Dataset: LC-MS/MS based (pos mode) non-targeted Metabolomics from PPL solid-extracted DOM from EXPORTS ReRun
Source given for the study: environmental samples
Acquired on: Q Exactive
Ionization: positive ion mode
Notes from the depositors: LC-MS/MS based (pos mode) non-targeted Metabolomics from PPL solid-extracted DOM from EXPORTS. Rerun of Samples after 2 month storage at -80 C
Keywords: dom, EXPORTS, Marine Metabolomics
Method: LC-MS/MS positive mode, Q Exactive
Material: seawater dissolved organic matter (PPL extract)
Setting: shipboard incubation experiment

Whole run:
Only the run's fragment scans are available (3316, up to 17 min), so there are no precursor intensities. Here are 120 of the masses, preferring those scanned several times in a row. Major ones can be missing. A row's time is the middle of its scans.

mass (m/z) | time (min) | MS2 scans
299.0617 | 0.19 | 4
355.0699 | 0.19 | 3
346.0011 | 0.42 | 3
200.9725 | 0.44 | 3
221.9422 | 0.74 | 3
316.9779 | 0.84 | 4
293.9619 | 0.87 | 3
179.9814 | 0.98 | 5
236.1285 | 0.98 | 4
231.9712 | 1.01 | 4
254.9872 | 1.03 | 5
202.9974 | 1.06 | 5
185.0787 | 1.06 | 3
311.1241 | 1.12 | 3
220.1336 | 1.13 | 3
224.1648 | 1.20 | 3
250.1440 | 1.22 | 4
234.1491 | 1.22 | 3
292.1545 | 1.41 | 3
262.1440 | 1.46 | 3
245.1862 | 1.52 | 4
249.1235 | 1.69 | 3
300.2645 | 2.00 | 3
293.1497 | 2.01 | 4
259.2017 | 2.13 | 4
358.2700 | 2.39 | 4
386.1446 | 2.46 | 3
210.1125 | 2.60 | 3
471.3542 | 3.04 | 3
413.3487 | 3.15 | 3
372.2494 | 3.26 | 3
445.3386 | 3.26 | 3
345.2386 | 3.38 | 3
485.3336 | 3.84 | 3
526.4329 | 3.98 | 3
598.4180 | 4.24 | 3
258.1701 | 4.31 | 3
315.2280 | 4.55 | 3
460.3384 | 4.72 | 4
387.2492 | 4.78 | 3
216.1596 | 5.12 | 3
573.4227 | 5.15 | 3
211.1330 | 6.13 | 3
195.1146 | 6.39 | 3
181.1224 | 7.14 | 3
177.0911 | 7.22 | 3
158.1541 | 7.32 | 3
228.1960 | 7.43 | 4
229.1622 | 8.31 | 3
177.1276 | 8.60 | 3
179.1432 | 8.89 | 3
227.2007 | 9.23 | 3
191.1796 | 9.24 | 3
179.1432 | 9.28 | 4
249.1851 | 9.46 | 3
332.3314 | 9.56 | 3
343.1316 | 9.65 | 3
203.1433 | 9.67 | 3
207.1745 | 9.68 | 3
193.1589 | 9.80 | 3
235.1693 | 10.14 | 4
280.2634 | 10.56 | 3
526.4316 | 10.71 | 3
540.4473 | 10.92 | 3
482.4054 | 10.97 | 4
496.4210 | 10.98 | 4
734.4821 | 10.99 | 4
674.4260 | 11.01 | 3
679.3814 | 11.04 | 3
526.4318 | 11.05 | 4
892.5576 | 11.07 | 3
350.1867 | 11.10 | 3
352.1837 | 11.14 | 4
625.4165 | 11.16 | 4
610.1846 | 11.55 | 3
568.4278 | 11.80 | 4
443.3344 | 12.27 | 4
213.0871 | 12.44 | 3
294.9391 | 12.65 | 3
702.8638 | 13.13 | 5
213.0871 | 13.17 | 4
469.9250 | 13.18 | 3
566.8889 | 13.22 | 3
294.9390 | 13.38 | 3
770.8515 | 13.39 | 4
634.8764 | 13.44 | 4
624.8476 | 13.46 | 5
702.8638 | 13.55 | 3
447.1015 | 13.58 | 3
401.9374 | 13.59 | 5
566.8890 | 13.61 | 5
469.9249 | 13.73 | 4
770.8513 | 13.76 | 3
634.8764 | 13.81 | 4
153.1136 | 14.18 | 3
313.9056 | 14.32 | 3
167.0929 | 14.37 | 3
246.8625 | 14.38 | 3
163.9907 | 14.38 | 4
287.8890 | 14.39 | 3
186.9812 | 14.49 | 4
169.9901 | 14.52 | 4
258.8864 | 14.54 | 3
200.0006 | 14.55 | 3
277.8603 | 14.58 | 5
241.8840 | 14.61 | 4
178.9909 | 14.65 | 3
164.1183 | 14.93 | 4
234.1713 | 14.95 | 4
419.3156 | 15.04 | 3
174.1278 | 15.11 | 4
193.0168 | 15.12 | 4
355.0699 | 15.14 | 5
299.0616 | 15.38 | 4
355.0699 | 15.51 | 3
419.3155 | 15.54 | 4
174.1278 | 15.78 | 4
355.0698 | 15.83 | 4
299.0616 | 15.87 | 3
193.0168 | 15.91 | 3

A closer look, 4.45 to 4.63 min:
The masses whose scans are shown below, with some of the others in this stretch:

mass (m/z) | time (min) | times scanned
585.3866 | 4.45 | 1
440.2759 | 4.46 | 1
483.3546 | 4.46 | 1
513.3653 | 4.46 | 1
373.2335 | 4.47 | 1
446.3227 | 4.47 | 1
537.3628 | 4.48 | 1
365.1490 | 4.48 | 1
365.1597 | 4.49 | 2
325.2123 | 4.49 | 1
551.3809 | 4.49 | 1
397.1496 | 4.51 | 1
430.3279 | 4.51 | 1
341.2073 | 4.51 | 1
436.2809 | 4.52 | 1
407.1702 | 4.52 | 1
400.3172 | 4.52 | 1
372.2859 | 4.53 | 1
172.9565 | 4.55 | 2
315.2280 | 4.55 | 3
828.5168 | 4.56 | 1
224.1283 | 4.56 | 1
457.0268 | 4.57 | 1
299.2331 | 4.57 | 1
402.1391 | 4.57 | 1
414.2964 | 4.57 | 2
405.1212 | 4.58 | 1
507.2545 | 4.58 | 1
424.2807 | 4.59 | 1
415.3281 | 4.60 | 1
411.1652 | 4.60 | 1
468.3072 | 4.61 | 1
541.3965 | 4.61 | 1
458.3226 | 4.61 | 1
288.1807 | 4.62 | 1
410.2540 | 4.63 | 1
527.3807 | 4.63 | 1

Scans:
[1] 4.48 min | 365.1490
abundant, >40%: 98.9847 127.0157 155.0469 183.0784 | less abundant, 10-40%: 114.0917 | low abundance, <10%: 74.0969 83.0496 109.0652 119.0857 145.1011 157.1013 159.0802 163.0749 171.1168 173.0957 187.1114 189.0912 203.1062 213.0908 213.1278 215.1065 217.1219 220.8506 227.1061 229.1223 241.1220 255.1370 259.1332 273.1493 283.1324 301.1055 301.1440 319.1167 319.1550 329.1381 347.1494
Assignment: Composition C12H31O8P2+; not identified further.
Fragment ions: 98.9847 H4O4P+; 109.0652 C7H9O+; 127.0157 C2H8O4P+; 145.1011 C11H13+; 155.0469 C4H12O4P+; 183.0784 C6H16O4P+; 189.0912 C12H13O2+; 255.1370 C10H24O5P+

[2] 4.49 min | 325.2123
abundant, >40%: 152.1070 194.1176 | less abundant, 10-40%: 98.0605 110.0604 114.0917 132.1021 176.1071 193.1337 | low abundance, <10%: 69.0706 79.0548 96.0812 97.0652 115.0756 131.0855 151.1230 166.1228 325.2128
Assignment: Composition C17H29N2O4+; not identified further.
Fragment ions: 69.0706 C5H9+; 98.0605 C5H8NO+; 110.0604 C6H8NO+; 114.0917 C6H12NO+; 132.1021 C6H14NO2+; 152.1070 C9H14NO+; 166.1228 C10H16NO+; 176.1071 C11H14NO+; 193.1337 C11H17N2O+; 194.1176 C11H16NO2+; 325.2128 C17H29N2O4+ precursor

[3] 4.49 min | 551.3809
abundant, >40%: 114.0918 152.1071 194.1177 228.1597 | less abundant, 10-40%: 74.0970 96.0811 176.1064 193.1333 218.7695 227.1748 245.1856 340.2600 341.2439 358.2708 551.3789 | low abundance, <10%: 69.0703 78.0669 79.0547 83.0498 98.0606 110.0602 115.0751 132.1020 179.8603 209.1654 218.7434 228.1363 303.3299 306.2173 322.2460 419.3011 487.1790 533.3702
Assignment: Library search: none. Candidate ion formulas, none certain: C29H51N4O6+, score 0.35. Low-mass fragments fit 152.1071 C9H14NO+, 132.1020 C6H14NO2+, 114.0918 C6H12NO+, 110.0602 C6H8NO+, 98.0606 C5H8NO+, 96.0811 C6H10N+, 79.0547 C6H7+, 74.0970 C4H12N+.

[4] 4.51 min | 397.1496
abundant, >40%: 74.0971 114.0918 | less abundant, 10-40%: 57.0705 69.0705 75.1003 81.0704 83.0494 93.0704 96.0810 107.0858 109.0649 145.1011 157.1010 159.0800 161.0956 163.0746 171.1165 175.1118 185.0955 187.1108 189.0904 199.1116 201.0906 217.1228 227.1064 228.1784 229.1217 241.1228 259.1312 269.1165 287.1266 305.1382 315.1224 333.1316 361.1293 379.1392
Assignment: Composition C19H25O9+; not identified further. This scan alone may not settle the call.

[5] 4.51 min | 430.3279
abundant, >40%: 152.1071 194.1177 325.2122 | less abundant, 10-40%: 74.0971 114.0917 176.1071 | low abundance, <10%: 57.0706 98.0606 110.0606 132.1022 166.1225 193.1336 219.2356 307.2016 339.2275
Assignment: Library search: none. No formula scored well. Low-mass fragments fit 152.1071 C9H14NO+, 132.1022 C6H14NO2+, 114.0917 C6H12NO+, 74.0971 C4H12N+.

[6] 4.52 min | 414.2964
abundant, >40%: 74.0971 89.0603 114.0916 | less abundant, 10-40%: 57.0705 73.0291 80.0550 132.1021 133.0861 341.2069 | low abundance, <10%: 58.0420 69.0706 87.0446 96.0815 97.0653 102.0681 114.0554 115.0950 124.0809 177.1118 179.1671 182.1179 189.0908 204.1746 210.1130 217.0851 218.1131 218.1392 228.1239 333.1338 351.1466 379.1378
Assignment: Likely formula C21H39N3O5 ([M+H]+, ion C21H40N3O5+).
Fragment ions: 57.0705 C4H9+; 73.0291 C3H5O2+; 74.0971 C4H12N+; 87.0446 C4H7O2+; 96.0815 C6H10N+; 114.0916 C6H12NO+; 132.1021 C6H14NO2+; 210.1130 C11H16NO3+

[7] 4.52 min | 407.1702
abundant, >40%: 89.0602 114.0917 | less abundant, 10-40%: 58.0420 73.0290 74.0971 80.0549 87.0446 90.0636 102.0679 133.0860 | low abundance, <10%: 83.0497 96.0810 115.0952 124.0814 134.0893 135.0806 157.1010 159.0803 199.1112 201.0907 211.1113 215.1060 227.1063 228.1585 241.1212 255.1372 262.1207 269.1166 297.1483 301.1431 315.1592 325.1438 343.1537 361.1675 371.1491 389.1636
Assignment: Likely formula C21H26O8 ([M+H]+, ion C21H27O8+).
Fragment ions: 73.0290 C3H5O2+; 83.0497 C5H7O+; 87.0446 C4H7O2+; 89.0602 C4H9O2+; 133.0860 C6H13O3+; 135.0806 C9H11O+; 157.1010 C12H13+; 159.0803 C11H11O+; 201.0907 C13H13O2+; 315.1592 C19H23O4+; 325.1438 C20H21O4+; 371.1491 C21H23O6+

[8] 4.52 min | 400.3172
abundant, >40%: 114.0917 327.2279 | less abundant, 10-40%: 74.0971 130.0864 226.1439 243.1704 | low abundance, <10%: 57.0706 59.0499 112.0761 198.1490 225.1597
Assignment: Tentative composition C21H42N3O4+.
Fragment ions: 74.0971 C4H12N+; 114.0917 C6H12NO+; 130.0864 C6H12NO2+; 225.1597 C12H21N2O2+; 226.1439 C12H20NO3+; 243.1704 C12H23N2O3+; 327.2279 C17H31N2O4+

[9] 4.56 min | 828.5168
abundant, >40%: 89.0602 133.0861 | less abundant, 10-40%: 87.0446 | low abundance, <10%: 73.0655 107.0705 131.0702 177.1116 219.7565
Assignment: [M+NH4]+ of C36H74O19; best candidate, uncertain: OCCOCCOCCOCCOCCOCCOCCOCCOCCOCCOCCOCCOCCOCCOCCOCCOCCOCCO. Class: Organooxygen compounds.
Fragment ions: 73.0655 C4H9O+; 87.0446 C4H7O2+; 89.0602 C4H9O2+; 133.0861 C6H13O3+
Chance of each structure for C36H74O19 [M+NH4]+: OCCOCCOCCOCCOCCOCCOCCOCCOCCOCCOCCOCCOCCOCCOCCOCCOCCOCCO (0.70); other (0.30)

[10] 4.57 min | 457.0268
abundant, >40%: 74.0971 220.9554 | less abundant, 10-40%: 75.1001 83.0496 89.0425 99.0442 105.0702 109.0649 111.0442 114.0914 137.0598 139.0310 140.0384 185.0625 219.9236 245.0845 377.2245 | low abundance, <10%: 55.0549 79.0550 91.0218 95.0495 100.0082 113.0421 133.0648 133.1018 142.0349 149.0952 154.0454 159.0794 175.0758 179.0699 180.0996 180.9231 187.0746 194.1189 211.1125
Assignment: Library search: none. No formula scored well. Low-mass fragments fit 133.1018 C10H13+, 133.0648 C9H9O+, 114.0914 C6H12NO+, 111.0442 C6H7O2+, 109.0649 C7H9O+, 105.0702 C8H9+, 99.0442 C5H7O2+, 95.0495 C6H7O+, 83.0496 C5H7O+, 74.0971 C4H12N+, 55.0549 C4H7+.

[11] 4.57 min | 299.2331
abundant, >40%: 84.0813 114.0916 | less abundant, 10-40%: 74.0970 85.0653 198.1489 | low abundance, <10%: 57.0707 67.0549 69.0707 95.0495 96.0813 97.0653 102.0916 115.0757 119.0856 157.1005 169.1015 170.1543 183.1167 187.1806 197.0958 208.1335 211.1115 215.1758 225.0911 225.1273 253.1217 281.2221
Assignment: Likely formula C16H30N2O3 ([M+H]+, ion C16H31N2O3+).
Fragment ions: 69.0707 C5H9+; 74.0970 C4H12N+; 84.0813 C5H10N+; 85.0653 C5H9O+; 102.0916 C5H12NO+; 114.0916 C6H12NO+; 115.0757 C6H11O2+; 170.1543 C10H20NO+; 198.1489 C11H20NO2+; 215.1758 C11H23N2O2+

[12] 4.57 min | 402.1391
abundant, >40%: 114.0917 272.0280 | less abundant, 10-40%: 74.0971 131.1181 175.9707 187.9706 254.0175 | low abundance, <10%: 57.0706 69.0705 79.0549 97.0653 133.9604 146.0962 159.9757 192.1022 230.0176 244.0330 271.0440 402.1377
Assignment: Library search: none. No formula scored well. Low-mass fragments fit 131.1181 C6H15N2O+, 114.0917 C6H12NO+, 97.0653 C6H9O+, 79.0549 C6H7+, 74.0971 C4H12N+.

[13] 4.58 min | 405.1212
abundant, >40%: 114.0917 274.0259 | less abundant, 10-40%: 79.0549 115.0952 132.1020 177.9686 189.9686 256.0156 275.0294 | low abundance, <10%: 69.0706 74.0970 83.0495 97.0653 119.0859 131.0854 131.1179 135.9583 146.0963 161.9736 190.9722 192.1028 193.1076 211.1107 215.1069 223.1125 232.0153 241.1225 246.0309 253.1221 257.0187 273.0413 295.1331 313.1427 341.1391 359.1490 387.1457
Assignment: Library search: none. No formula scored well. Low-mass fragments fit 132.1020 C6H14NO2+, 114.0917 C6H12NO+, 97.0653 C6H9O+, 79.0549 C6H7+, 74.0970 C4H12N+, 69.0706 C5H9+.

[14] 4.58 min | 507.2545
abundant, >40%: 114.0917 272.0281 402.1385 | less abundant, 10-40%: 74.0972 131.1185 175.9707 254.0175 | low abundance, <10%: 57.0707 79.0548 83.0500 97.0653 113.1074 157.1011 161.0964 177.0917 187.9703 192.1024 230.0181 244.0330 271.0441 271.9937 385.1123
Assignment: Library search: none. No formula scored well. Low-mass fragments fit 131.1185 C6H15N2O+, 114.0917 C6H12NO+, 74.0972 C4H12N+.

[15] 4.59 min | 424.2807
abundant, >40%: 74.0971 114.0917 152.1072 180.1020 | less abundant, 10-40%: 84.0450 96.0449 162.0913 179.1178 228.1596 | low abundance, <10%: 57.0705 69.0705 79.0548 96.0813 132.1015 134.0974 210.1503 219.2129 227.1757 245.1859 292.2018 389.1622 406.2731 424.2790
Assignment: Composition C22H38N3O5+; not identified further.
Fragment ions: 57.0705 C4H9+; 74.0971 C4H12N+; 84.0450 C4H6NO+; 96.0449 C5H6NO+; 114.0917 C6H12NO+; 152.1072 C9H14NO+; 162.0913 C10H12NO+; 179.1178 C10H15N2O+; 180.1020 C10H14NO2+; 227.1757 C12H23N2O2+; 228.1596 C12H22NO3+; 245.1859 C12H25N2O3+; 424.2790 C22H38N3O5+ precursor

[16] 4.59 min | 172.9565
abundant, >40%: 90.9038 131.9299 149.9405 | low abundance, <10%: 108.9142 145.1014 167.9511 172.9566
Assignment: Likely inorganic or metal-containing ion.

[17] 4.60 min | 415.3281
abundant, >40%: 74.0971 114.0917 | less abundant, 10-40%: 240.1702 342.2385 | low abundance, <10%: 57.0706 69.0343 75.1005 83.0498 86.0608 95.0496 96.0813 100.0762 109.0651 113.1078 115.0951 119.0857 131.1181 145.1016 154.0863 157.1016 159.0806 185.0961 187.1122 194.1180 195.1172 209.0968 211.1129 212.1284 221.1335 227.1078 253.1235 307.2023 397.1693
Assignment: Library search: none. Candidate ion formulas, none certain: C21H43N4O4+, score 0.16. Low-mass fragments fit 114.0917 C6H12NO+, 96.0813 C6H10N+, 74.0971 C4H12N+.

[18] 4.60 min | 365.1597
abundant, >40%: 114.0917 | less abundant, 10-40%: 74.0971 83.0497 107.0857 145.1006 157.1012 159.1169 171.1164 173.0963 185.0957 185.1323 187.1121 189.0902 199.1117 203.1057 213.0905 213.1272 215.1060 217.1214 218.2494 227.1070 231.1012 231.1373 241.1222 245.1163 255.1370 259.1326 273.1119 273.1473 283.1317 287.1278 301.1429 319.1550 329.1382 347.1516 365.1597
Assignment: Likely formula C19H24O7 ([M+H]+, ion C19H25O7+).

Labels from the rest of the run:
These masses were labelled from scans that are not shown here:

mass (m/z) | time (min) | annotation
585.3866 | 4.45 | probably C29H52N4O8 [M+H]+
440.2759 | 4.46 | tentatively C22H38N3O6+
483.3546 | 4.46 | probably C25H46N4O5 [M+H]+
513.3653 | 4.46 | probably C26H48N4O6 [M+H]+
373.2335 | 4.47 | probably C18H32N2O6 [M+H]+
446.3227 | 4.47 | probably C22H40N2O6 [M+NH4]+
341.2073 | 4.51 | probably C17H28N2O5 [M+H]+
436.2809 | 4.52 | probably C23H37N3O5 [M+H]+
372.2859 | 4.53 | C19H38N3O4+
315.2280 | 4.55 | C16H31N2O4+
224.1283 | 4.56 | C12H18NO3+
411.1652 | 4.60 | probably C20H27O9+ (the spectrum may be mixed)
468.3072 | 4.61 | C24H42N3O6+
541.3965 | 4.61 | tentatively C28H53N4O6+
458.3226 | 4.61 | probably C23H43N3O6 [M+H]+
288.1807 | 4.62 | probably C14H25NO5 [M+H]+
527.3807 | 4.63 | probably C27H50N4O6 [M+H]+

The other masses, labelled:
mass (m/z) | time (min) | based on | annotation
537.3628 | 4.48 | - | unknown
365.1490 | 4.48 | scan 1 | C12H31O8P2+
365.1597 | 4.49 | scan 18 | probably C19H24O7 [M+H]+
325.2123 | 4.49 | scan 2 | C17H29N2O4+
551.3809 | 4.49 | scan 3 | unknown
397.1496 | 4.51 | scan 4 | probably C19H25O9+
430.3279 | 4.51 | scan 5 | unknown
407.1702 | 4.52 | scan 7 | probably C21H26O8 [M+H]+
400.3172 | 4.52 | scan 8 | tentatively C21H42N3O4+
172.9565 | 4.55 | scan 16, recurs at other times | probably an inorganic or metal-containing ion (perhaps background, or a peak's tail)
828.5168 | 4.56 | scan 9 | tentatively OCCOCCOCCOCCOCCOCCOCCOCCOCCOCCOCCOCCOCCOCCOCCOCCOCCOCCO, C36H74O19 [M+NH4]+, usually a lab contaminant
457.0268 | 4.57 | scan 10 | unknown
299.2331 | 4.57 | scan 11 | probably C16H30N2O3 [M+H]+
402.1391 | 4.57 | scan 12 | unknown
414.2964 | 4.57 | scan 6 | probably C21H39N3O5 [M+H]+
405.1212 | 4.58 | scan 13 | unknown
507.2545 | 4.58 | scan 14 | unknown
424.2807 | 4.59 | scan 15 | C22H38N3O5+
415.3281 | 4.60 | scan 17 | unknown
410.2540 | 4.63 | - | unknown